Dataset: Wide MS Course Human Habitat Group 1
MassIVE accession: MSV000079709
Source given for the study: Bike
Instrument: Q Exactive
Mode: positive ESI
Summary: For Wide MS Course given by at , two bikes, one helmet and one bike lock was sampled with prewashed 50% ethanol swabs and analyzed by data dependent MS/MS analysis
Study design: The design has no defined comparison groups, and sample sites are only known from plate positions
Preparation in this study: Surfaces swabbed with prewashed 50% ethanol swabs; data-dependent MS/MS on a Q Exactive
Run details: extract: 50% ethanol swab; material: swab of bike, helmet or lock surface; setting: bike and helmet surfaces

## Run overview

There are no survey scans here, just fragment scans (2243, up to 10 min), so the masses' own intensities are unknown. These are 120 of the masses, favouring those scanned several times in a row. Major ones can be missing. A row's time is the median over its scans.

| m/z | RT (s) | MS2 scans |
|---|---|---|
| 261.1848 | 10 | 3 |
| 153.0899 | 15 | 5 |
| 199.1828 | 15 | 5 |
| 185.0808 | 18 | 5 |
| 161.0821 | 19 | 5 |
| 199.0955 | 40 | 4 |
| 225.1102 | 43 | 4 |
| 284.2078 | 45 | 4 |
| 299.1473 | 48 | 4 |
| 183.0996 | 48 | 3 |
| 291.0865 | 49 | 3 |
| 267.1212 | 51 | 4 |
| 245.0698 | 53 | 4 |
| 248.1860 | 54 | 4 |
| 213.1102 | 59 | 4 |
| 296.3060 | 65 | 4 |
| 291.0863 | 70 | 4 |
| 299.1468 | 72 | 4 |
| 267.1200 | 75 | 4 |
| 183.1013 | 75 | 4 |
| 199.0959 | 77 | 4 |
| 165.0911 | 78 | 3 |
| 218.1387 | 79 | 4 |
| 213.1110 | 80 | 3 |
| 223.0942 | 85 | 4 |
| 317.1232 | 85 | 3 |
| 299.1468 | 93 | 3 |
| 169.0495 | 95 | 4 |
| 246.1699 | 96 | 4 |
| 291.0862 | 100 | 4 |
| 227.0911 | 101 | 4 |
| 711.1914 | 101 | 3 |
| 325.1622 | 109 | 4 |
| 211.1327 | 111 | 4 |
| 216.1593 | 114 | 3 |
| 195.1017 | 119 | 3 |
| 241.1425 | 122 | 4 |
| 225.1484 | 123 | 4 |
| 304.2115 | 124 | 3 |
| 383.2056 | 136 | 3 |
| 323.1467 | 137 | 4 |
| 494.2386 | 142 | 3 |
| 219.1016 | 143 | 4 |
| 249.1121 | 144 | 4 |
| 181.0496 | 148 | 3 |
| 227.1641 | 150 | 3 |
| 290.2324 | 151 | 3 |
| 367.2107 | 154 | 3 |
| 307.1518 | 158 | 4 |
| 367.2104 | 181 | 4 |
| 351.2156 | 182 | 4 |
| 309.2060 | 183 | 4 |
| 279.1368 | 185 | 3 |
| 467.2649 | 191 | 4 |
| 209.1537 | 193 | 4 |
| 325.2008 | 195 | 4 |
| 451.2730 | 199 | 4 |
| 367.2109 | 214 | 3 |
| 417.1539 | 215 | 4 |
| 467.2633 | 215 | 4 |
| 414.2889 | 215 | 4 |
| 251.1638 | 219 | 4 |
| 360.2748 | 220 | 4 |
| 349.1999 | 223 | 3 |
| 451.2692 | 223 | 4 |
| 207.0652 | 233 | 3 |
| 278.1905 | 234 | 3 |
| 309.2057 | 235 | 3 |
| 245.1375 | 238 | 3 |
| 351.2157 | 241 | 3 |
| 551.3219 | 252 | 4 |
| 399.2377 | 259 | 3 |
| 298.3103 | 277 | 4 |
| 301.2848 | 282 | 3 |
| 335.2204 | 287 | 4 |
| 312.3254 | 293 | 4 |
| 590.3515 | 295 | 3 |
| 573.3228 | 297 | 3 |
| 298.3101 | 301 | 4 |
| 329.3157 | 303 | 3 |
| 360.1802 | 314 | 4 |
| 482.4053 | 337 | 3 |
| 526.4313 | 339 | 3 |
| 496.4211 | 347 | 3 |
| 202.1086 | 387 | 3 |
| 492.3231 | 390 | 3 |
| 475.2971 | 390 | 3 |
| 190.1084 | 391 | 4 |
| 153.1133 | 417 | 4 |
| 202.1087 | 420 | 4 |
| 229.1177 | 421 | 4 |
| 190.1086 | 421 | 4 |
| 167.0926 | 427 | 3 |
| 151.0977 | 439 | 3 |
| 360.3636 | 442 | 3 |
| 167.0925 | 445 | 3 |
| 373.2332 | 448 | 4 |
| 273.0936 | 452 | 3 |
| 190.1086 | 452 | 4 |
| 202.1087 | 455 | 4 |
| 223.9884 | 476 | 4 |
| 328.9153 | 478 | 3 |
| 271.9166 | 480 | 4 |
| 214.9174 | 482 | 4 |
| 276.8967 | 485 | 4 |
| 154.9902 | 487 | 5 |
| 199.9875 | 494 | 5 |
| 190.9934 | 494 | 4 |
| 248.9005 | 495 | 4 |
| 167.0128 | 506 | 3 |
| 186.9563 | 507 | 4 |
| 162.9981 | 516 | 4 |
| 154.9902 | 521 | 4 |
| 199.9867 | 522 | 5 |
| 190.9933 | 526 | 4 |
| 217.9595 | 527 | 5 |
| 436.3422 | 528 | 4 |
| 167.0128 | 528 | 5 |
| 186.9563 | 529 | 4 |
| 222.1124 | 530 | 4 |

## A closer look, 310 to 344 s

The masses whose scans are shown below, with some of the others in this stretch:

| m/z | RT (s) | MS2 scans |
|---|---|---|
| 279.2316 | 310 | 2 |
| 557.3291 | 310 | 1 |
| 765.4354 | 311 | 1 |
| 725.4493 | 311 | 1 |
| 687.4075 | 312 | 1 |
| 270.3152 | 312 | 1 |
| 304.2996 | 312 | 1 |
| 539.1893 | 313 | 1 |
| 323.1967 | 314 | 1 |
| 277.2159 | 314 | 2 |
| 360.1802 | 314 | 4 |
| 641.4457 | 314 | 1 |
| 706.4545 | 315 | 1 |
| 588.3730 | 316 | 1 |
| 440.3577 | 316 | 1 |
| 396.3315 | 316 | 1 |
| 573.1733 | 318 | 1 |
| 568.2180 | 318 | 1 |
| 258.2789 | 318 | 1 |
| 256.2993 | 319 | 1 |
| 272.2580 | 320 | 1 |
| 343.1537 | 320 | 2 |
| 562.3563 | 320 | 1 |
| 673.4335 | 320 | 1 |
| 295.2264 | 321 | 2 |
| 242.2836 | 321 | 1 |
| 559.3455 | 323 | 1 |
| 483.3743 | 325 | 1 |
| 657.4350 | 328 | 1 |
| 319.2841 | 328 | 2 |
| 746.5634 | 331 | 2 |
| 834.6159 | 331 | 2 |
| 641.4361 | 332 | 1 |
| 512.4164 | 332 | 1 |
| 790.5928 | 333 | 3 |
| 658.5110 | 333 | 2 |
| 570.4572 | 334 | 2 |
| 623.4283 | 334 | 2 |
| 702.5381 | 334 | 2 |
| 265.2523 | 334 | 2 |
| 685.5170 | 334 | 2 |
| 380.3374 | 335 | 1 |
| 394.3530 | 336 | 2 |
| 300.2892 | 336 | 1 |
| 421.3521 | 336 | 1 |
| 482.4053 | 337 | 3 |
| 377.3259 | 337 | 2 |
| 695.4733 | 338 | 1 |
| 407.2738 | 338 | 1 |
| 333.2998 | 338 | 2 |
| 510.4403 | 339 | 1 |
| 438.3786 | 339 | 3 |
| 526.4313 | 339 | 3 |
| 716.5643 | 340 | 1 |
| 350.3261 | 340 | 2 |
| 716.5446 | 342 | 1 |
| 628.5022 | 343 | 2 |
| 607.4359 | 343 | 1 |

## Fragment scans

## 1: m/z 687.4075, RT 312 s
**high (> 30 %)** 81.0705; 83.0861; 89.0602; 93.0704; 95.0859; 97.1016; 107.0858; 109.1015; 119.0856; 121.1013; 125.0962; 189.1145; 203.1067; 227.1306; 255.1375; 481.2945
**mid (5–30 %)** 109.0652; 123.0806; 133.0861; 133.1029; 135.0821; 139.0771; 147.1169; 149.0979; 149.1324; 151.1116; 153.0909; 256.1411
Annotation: By mass alone: 149.1324 C11H17+, 147.1169 C11H15+, 133.0861 C6H13O3+, 119.0856 C9H11+, 109.1015 C8H13+, 109.0652 C7H9O+, 107.0858 C8H11+, 97.1016 C7H13+, 95.0859 C7H11+, 93.0704 C7H9+, 89.0602 C4H9O2+, 83.0861 C6H11+, 81.0705 C6H9+. Commonly read as 133.0861 (polyethylene glycol unit), 89.0602 (polyethylene glycol unit), though other structures fit. Formula: undetermined. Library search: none.

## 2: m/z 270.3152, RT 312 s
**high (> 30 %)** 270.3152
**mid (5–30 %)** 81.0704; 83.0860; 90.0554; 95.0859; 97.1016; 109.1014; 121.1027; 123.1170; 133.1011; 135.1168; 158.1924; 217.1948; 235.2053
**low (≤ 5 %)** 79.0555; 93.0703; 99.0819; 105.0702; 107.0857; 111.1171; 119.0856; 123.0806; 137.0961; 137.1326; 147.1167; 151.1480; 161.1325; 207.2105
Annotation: Best ion formula, uncertain: C18H40N+.

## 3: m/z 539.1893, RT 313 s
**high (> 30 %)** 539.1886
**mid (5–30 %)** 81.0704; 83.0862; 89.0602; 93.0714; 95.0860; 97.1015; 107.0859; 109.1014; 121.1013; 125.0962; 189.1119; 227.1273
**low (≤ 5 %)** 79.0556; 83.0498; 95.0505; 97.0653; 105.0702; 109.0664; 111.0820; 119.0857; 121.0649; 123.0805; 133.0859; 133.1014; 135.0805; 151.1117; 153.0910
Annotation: Likely formula C27H32O10 ([M+Na]+, ion C27H32NaO10+). Class: Benzene and substituted derivatives. Another ion of the same compound would help confirm this.
Fragment ions:
81.0704 C6H9+
83.0498 C5H7O+
83.0862 C6H11+
89.0602 C4H9O2+
95.0860 C7H11+
97.0653 C6H9O+
97.1015 C7H13+
105.0702 C8H9+
107.0859 C8H11+
109.1014 C8H13+
119.0857 C9H11+
121.0649 C8H9O+
133.0859 C6H13O3+
133.1014 C10H13+
151.1117 C10H15O+
153.0910 C9H13O2+
189.1119 C9H17O4+
227.1273 C12H19O4+
539.1886 C27H32NaO10+ precursor

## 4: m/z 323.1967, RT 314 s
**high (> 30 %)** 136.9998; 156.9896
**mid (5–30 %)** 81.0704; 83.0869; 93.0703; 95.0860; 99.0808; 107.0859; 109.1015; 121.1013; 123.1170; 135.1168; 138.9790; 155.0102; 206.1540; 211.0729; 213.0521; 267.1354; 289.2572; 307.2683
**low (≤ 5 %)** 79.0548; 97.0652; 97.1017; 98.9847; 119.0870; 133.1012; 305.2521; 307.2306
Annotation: [M+H]+ of C15H31O5P; best candidate, uncertain: butyl 3-dibutoxyphosphorylpropanoate, CCCCOC(=O)CCP(=O)(OCCCC)OCCCC. Class: Organic phosphonic acids and derivatives. This scan alone may not settle the call.
Fragment ions:
79.0548 C6H7+
81.0704 C6H9+
93.0703 C7H9+
95.0860 C7H11+
97.0652 C6H9O+
97.1017 C7H13+
98.9847 H4O4P+
99.0808 C6H11O+
107.0859 C8H11+
109.1015 C8H13+
123.1170 C9H15+
133.1012 C10H13+
135.1168 C10H15+
136.9998 C3H6O4P+ (loss of C12H26O)
138.9790 C2H4O5P+ (loss of C13H28)
155.0102 C3H8O5P+ (loss of C12H24)
211.0729 C7H16O5P+ (loss of C8H16)
267.1354 C11H24O5P+ (loss of C4H8)
Candidates for C15H31O5P [M+H]+, with the chance of each:
butyl 3-dibutoxyphosphorylpropanoate, CCCCOC(=O)CCP(=O)(OCCCC)OCCCC, p=0.60
something else, p=0.40

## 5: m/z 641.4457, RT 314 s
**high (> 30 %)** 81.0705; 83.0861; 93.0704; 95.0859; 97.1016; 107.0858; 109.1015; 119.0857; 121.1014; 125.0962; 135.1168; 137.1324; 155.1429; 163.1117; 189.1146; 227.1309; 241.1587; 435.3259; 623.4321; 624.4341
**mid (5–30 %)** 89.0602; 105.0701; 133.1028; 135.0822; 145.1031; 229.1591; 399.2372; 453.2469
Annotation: By mass alone: 137.1324 C10H17+, 135.1168 C10H15+, 119.0857 C9H11+, 109.1015 C8H13+, 107.0858 C8H11+, 105.0701 C8H9+, 97.1016 C7H13+, 95.0859 C7H11+, 93.0704 C7H9+, 89.0602 C4H9O2+, 83.0861 C6H11+, 81.0705 C6H9+. Commonly read as 89.0602 (polyethylene glycol unit), though other structures fit. Formula: undetermined. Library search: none.

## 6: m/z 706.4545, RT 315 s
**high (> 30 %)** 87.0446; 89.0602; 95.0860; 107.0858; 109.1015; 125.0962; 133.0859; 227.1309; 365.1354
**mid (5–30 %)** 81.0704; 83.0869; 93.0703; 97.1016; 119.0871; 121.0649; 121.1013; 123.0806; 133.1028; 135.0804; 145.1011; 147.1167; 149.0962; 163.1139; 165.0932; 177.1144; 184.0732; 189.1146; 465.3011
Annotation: By mass alone: 149.0962 C10H13O+, 147.1167 C11H15+, 145.1011 C11H13+, 121.0649 C8H9O+, 109.1015 C8H13+, 107.0858 C8H11+, 97.1016 C7H13+, 95.0860 C7H11+, 93.0703 C7H9+, 89.0602 C4H9O2+, 87.0446 C4H7O2+, 81.0704 C6H9+. Commonly read as 89.0602 (polyethylene glycol unit), though other structures fit. Formula: undetermined. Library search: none.

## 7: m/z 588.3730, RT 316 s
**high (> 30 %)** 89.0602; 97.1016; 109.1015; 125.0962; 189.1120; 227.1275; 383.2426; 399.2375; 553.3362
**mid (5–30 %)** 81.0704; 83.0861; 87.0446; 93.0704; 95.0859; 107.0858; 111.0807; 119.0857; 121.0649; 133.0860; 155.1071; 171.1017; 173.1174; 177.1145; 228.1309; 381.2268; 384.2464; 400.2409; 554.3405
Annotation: Best ion formula, uncertain: C30H54NO10+.
Fragment ions:
81.0704 C6H9+
83.0861 C6H11+
87.0446 C4H7O2+
89.0602 C4H9O2+
93.0704 C7H9+
95.0859 C7H11+
97.1016 C7H13+
107.0858 C8H11+
109.1015 C8H13+
111.0807 C7H11O+
119.0857 C9H11+
121.0649 C8H9O+
133.0860 C6H13O3+
155.1071 C9H15O2+
171.1017 C9H15O3+
173.1174 C9H17O3+
177.1145 C11H15NO+•
189.1120 C9H17O4+
227.1275 C12H19O4+
381.2268 C21H33O6+
383.2426 C21H35O6+
399.2375 C21H35O7+ (loss of C9H19NO3)
553.3362 C30H49O9+ (loss of H2O + NH3)

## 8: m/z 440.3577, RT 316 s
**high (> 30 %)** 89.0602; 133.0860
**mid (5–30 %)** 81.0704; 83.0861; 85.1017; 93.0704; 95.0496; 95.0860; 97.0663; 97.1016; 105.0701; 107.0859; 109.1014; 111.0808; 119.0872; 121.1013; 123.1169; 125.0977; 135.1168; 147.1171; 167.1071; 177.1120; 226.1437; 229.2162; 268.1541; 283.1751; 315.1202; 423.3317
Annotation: Tentatively CCCCCCCCCCOCCOCCOCCOCCOCCOCCO or a related isomer (C22H46O7, [M+NH4]+). Class: Organooxygen compounds.
Fragment ions:
81.0704 C6H9+
83.0861 C6H11+
85.1017 C6H13+
89.0602 C4H9O2+
93.0704 C7H9+
95.0496 C6H7O+
95.0860 C7H11+
97.1016 C7H13+
105.0701 C8H9+
107.0859 C8H11+
109.1014 C8H13+
111.0808 C7H11O+
123.1169 C9H15+
133.0860 C6H13O3+
135.1168 C10H15+
147.1171 C11H15+
167.1071 C10H15O2+
177.1120 C8H17O4+
226.1437 C12H20NO3+
229.2162 C14H29O2+
283.1751 C12H27O7+ (loss of C10H23N)
423.3317 C22H47O7+ (loss of NH3)
Candidates for C22H46O7 [M+NH4]+, with the chance of each:
CCCCCCCCCCOCCOCCOCCOCCOCCOCCO, p=0.44
CC(C)CCCCCCCOCCOCCOCCOCCOCCOCCO, p=0.05
something else, p=0.51

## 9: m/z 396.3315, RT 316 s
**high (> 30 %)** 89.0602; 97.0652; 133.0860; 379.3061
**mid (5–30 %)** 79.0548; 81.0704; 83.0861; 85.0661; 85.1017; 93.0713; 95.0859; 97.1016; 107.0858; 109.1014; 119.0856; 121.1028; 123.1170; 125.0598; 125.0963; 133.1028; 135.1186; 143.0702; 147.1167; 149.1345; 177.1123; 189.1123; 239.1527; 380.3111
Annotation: Likely formula C20H42O6 ([M+NH4]+, ion C20H46NO6+). Class: Organooxygen compounds. This scan alone may not settle the call.
Fragment ions:
79.0548 C6H7+
81.0704 C6H9+
83.0861 C6H11+
85.1017 C6H13+
89.0602 C4H9O2+
95.0859 C7H11+
97.0652 C6H9O+
97.1016 C7H13+
107.0858 C8H11+
109.1014 C8H13+
119.0856 C9H11+
123.1170 C9H15+
125.0598 C7H9O2+
133.0860 C6H13O3+
143.0702 C7H11O3+
147.1167 C11H15+
177.1123 C8H17O4+
189.1123 C9H17O4+
379.3061 C20H43O6+ (loss of NH3)
Candidates for C20H42O6 [M+NH4]+, with the chance of each:
2-[2-[2-[2-(2-decoxyethoxy)ethoxy]ethoxy]ethoxy]ethanol, CCCCCCCCCCOCCOCCOCCOCCOCCO, p=0.40
CCCCCCC(C)CCOCCOCCOCCOCCOCCO, p=0.07
CCC(C)CCCCCCOCCOCCOCCOCCOCCO, p=0.06
CC(C)CCCC(C)CCOCCOCCOCCOCCOCCO, p=0.04
CC(C)CCCCCCCOCCOCCOCCOCCOCCO, p=0.03
something else, p=0.40

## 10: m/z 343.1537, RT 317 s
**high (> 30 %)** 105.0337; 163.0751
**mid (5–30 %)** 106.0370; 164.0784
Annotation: [M+H]+ of C20H22O5; best candidate, uncertain: Di(propylene glycol) dibenzoate, CC(COCC(C)OC(=O)c1ccccc1)OC(=O)c1ccccc1. Class: Benzene and substituted derivatives.
Fragment ions:
105.0337 C7H5O+
163.0751 C10H11O2+ (loss of C10H12O3)
Candidates for C20H22O5 [M+H]+, with the chance of each:
Di(propylene glycol) dibenzoate, CC(COCC(C)OC(=O)c1ccccc1)OC(=O)c1ccccc1, p=0.61
2-(2-benzoyloxypropoxy)propyl benzoate, CC(COC(=O)c1ccccc1)OCC(C)OC(=O)c1ccccc1, p=0.11
3-(3-benzoyloxypropoxy)propyl benzoate, O=C(OCCCOCCCOC(=O)c1ccccc1)c1ccccc1, p=0.10
2-(1-benzoyloxypropan-2-yloxy)propyl benzoate, CC(COC(=O)c1ccccc1)OC(C)COC(=O)c1ccccc1, p=0.09
something else, p=0.09

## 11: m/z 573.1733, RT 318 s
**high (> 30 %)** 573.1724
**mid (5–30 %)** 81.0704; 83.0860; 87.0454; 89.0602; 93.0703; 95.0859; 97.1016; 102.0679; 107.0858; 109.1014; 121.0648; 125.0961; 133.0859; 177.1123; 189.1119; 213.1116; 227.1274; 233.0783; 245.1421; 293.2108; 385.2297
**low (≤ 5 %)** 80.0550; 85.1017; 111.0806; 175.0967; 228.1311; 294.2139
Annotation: Likely formula C30H30O10 ([M+Na]+, ion C30H30NaO10+). Another ion of the same compound would help confirm this.
Fragment ions:
81.0704 C6H9+
83.0860 C6H11+
85.1017 C6H13+
89.0602 C4H9O2+
93.0703 C7H9+
95.0859 C7H11+
97.1016 C7H13+
107.0858 C8H11+
109.1014 C8H13+
111.0806 C7H11O+
121.0648 C8H9O+
133.0859 C6H13O3+
175.0967 C8H15O4+
177.1123 C8H17O4+
189.1119 C9H17O4+
213.1116 C11H17O4+
227.1274 C12H19O4+
233.0783 C11H14NaO4+
573.1724 C30H30NaO10+ precursor

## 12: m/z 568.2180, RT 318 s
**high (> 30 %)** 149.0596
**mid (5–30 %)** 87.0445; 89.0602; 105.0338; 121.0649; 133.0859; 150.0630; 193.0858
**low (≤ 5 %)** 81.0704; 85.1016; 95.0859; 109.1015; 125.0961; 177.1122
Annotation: Elutes with scan 11, and together they fit one molecule, C30H30O10, as [M+Na]+ there and [M+NH4]+ here. The ion is then C30H34NO10+.
Fragment ions:
85.1016 C6H13+
87.0445 C4H7O2+
89.0602 C4H9O2+
105.0338 C7H5O+
121.0649 C8H9O+
133.0859 C6H13O3+
149.0596 C9H9O2+
177.1122 C8H17O4+
193.0858 C11H13O3+
Candidates for C30H30O10 [M+NH4]+, with the chance of each:
O=C(OCCOCCOC(=O)c1ccccc1C(=O)OCCOCCOC(=O)c1ccccc1)c1ccccc1 (in silico), p=0.18
something else, p=0.82

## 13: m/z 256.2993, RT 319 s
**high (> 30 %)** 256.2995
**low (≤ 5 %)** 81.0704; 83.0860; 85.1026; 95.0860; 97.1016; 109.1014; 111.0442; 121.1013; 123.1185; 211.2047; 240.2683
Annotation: Ion formula C17H38N+; adduct and structure open.

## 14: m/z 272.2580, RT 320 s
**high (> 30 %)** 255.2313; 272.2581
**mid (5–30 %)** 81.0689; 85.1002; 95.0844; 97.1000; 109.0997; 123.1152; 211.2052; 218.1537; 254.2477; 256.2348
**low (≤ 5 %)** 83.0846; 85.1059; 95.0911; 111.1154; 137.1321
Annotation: Best ion formula, uncertain: C16H34NO2+. This scan alone may not settle the call.
Fragment ions:
211.2052 C14H27O+ (loss of C2H7NO)
254.2477 C16H32NO+ (loss of H2O)
255.2313 C16H31O2+ (loss of NH3)
272.2581 C16H34NO2+ precursor

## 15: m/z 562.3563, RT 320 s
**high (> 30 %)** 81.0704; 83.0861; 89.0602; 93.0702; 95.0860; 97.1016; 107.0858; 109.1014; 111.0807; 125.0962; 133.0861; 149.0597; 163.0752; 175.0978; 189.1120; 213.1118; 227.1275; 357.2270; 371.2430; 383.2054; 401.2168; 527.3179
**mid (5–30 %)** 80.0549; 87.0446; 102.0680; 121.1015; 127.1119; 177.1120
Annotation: Best ion formula, uncertain: C28H52NO10+.
Fragment ions:
81.0704 C6H9+
83.0861 C6H11+
87.0446 C4H7O2+
89.0602 C4H9O2+
93.0702 C7H9+
95.0860 C7H11+
97.1016 C7H13+
107.0858 C8H11+
109.1014 C8H13+
111.0807 C7H11O+
127.1119 C8H15O+
133.0861 C6H13O3+
149.0597 C9H9O2+
163.0752 C10H11O2+
177.1120 C8H17O4+
189.1120 C9H17O4+
213.1118 C11H17O4+
227.1275 C12H19O4+
357.2270 C19H33O6+
371.2430 C20H35O6+ (loss of C8H17NO4)
401.2168 C20H33O8+ (loss of C8H19NO2)

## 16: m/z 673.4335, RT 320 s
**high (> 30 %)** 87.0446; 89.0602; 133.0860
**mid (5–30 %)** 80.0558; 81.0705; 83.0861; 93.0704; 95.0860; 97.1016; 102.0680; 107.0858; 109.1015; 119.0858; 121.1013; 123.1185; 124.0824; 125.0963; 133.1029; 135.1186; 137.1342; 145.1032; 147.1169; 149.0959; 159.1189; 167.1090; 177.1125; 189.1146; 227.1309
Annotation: By mass alone: 147.1169 C11H15+, 133.0860 C6H13O3+, 119.0858 C9H11+, 109.1015 C8H13+, 107.0858 C8H11+, 97.1016 C7H13+, 95.0860 C7H11+, 93.0704 C7H9+, 89.0602 C4H9O2+, 87.0446 C4H7O2+, 83.0861 C6H11+, 81.0705 C6H9+. Commonly read as 133.0860 (polyethylene glycol unit), 89.0602 (polyethylene glycol unit), though other structures fit. Formula: undetermined. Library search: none.

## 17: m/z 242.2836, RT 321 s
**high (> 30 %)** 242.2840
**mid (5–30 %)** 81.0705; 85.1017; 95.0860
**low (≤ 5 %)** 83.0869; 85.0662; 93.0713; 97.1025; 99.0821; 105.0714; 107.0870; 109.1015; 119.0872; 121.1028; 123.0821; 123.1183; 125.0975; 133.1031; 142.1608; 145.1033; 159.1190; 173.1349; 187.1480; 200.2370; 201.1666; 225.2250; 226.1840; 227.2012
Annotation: Best ion formula, uncertain: C16H36N+.

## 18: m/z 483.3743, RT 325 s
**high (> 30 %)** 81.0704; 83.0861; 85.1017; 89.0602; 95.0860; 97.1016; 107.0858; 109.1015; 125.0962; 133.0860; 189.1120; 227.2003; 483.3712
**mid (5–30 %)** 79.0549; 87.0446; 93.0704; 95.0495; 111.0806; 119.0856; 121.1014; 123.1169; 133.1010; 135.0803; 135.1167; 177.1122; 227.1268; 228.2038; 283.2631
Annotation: By mass alone: 135.1167 C10H15+, 133.1010 C10H13+, 133.0860 C6H13O3+, 123.1169 C9H15+, 119.0856 C9H11+, 111.0806 C7H11O+, 109.1015 C8H13+, 107.0858 C8H11+, 97.1016 C7H13+, 95.0860 C7H11+, 95.0495 C6H7O+, 93.0704 C7H9+, 89.0602 C4H9O2+, 87.0446 C4H7O2+, 85.1017 C6H13+, 83.0861 C6H11+, 81.0704 C6H9+, 79.0549 C6H7+. Commonly read as 133.0860 (polyethylene glycol unit), 89.0602 (polyethylene glycol unit), though other structures fit. Formula: undetermined. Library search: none.

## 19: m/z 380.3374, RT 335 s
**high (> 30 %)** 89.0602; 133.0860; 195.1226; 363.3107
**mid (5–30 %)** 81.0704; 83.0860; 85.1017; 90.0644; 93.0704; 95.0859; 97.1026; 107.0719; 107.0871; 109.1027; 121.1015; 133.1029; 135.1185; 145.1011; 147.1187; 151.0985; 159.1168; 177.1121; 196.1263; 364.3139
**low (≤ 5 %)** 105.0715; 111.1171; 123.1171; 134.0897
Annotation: Likely 3,6,9,12-Tetraoxatetracosan-1-ol, CCCCCCCCCCCCOCCOCCOCCOCCO or a close isomer (C20H42O5, [M+NH4]+). Class: Organooxygen compounds.
Fragment ions:
81.0704 C6H9+
83.0860 C6H11+
85.1017 C6H13+
93.0704 C7H9+
95.0859 C7H11+
111.1171 C8H15+
145.1011 C11H13+
159.1168 C12H15+
195.1226 C8H19O5+ (loss of C12H27N)
363.3107 C20H43O5+ (loss of NH3)

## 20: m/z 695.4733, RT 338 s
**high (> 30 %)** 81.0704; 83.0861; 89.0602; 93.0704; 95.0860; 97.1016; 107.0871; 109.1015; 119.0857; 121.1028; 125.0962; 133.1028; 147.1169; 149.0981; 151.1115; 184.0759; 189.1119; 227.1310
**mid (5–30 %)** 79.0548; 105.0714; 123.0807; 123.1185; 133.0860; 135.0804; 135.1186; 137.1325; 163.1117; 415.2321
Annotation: By mass alone: 147.1169 C11H15+, 137.1325 C10H17+, 133.0860 C6H13O3+, 119.0857 C9H11+, 109.1015 C8H13+, 97.1016 C7H13+, 95.0860 C7H11+, 93.0704 C7H9+, 89.0602 C4H9O2+, 83.0861 C6H11+, 81.0704 C6H9+, 79.0548 C6H7+. Commonly read as 133.0860 (polyethylene glycol unit), 89.0602 (polyethylene glycol unit), though other structures fit. Formula: undetermined. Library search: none.

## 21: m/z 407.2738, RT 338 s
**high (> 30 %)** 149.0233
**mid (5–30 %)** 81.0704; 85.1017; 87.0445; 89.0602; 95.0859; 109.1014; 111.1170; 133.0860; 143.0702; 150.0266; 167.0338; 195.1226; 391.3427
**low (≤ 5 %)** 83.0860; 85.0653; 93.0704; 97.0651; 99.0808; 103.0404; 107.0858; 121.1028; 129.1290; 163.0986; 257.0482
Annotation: Comes out with scan 19, and together they fit one molecule, C20H42O5, as [M+NH4]+ there and [M+2Na-H]+ here. Going by this scan only: By mass alone: 133.0860 C6H13O3+, 111.1170 C8H15+, 109.1014 C8H13+, 95.0859 C7H11+, 89.0602 C4H9O2+, 87.0445 C4H7O2+, 85.1017 C6H13+, 81.0704 C6H9+. Commonly read as 89.0602 (polyethylene glycol unit), though other structures fit. Formula: undetermined. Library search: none.

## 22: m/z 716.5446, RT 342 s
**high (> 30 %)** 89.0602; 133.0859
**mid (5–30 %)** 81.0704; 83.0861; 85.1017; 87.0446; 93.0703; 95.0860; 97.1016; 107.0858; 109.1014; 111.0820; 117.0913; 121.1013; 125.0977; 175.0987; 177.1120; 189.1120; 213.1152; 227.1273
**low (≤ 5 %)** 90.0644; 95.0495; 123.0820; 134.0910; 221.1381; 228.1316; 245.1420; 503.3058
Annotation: By mass alone: 117.0913 C6H13O2+, 109.1014 C8H13+, 107.0858 C8H11+, 97.1016 C7H13+, 95.0860 C7H11+, 93.0703 C7H9+, 89.0602 C4H9O2+, 87.0446 C4H7O2+, 85.1017 C6H13+, 83.0861 C6H11+, 81.0704 C6H9+. Commonly read as 89.0602 (polyethylene glycol unit), though other structures fit. Formula: undetermined. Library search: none.

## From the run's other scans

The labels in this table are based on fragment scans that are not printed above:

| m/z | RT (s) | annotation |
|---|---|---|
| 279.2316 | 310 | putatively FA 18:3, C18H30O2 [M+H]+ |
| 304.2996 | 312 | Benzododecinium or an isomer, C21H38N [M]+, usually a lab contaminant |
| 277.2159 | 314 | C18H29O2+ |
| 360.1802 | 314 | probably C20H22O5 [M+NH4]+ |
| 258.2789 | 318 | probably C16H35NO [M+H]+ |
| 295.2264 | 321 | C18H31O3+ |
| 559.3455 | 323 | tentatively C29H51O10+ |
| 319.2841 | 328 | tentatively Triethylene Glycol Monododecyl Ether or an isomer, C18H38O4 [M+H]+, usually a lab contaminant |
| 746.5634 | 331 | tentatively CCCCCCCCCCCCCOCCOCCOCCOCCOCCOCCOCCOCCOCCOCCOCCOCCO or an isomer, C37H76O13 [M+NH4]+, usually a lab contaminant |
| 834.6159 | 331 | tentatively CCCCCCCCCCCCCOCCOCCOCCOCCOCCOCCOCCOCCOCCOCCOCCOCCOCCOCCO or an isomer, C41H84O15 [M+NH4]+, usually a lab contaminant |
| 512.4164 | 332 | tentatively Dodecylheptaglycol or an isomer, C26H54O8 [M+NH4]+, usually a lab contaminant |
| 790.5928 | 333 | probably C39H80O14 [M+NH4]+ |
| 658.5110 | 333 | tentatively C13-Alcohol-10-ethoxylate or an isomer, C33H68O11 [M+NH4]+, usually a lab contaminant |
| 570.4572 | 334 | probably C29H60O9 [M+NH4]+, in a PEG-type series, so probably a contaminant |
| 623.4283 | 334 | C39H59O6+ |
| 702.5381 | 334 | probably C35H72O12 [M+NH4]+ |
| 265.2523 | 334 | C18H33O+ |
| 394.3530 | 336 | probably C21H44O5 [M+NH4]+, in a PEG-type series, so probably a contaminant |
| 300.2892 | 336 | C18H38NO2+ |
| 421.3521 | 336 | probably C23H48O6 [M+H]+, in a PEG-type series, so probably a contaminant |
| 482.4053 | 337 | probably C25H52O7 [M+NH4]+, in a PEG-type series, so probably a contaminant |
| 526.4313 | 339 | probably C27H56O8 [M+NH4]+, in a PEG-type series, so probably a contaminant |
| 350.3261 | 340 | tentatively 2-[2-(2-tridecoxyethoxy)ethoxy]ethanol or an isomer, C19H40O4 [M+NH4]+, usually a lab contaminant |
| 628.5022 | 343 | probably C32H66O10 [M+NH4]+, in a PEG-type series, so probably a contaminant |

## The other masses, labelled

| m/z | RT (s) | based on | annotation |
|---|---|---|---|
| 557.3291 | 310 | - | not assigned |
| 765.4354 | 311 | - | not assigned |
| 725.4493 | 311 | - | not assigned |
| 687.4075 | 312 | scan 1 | not assigned |
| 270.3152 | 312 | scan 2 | tentatively C18H40N+ |
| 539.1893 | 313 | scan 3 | probably C27H32O10 [M+Na]+ |
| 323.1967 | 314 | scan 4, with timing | tentatively butyl 3-dibutoxyphosphorylpropanoate, C15H31O5P [M+H]+, usually a lab contaminant, though it may just be [M+2Na-H]+ of the molecule that gives 279.2316 (putatively FA 18:3) |
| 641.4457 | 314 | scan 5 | not assigned |
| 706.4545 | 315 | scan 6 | not assigned |
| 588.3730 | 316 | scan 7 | tentatively C30H54NO10+ |
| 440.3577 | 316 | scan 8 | tentatively CCCCCCCCCCOCCOCCOCCOCCOCCOCCO or an isomer, C22H46O7 [M+NH4]+, usually a lab contaminant |
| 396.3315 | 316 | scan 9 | probably C20H42O6 [M+NH4]+ |
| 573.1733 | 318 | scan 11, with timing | probably [M+Na]+ of the molecule that gives 568.2180 (C30H30O10) |
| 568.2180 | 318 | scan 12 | probably C30H30O10 [M+NH4]+ |
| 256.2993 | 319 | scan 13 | probably C17H38N+ |
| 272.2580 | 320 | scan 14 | tentatively C16H34NO2+ |
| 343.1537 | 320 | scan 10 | tentatively Di(propylene glycol) dibenzoate, C20H22O5 [M+H]+, usually a lab contaminant |
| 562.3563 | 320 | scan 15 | tentatively C28H52NO10+ |
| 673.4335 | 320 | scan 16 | not assigned |
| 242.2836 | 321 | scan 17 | tentatively C16H36N+ |
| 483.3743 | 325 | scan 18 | not assigned |
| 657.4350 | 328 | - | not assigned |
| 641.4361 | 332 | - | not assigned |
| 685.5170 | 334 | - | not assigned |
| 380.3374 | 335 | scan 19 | likely 3,6,9,12-Tetraoxatetracosan-1-ol or an isomer, C20H42O5 [M+NH4]+, usually a lab contaminant |
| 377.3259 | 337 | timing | probably [M+H]+ of the molecule that gives 394.3530 (C21H44O5), in a PEG-type series, so probably a contaminant |
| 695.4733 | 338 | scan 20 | not assigned |
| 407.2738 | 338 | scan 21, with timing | probably [M+2Na-H]+ of the molecule that gives 380.3374 (likely 3,6,9,12-Tetraoxatetracosan-1-ol or an isomer), usually a lab contaminant |
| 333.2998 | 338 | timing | probably [M+H]+ of the molecule that gives 350.3261 (tentatively 2-[2-(2-tridecoxyethoxy)ethoxy]ethanol or an isomer), usually a lab contaminant |
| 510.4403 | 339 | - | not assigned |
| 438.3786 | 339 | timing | probably [M+NH4]+ of the molecule that gives 421.3521 (C23H48O6), in a PEG-type series, so probably a contaminant |
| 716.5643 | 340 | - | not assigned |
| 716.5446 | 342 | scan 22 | not assigned |
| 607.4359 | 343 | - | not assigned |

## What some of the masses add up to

- At 318 s, 2 masses probably come from one molecule, C30H30O10: 568.2180 [M+NH4]+ and 573.1733 [M+Na]+.
- At 335 s, 2 masses probably come from one molecule, likely 3,6,9,12-Tetraoxatetracosan-1-ol or an isomer (C20H42O5), usually a lab contaminant: 380.3374 [M+NH4]+ and 407.2738 [M+2Na-H]+.
- At 336 s, 2 masses probably come from one molecule, C21H44O5, in a PEG-type series, so probably a contaminant: 394.3530 [M+NH4]+ and 377.3259 [M+H]+.
- At 336 s, 2 masses probably come from one molecule, C23H48O6, in a PEG-type series, so probably a contaminant: 421.3521 [M+H]+ and 438.3786 [M+NH4]+.
- At 340 s, 2 masses probably come from one molecule, tentatively 2-[2-(2-tridecoxyethoxy)ethoxy]ethanol or an isomer (C19H40O4), usually a lab contaminant: 350.3261 [M+NH4]+ and 333.2998 [M+H]+.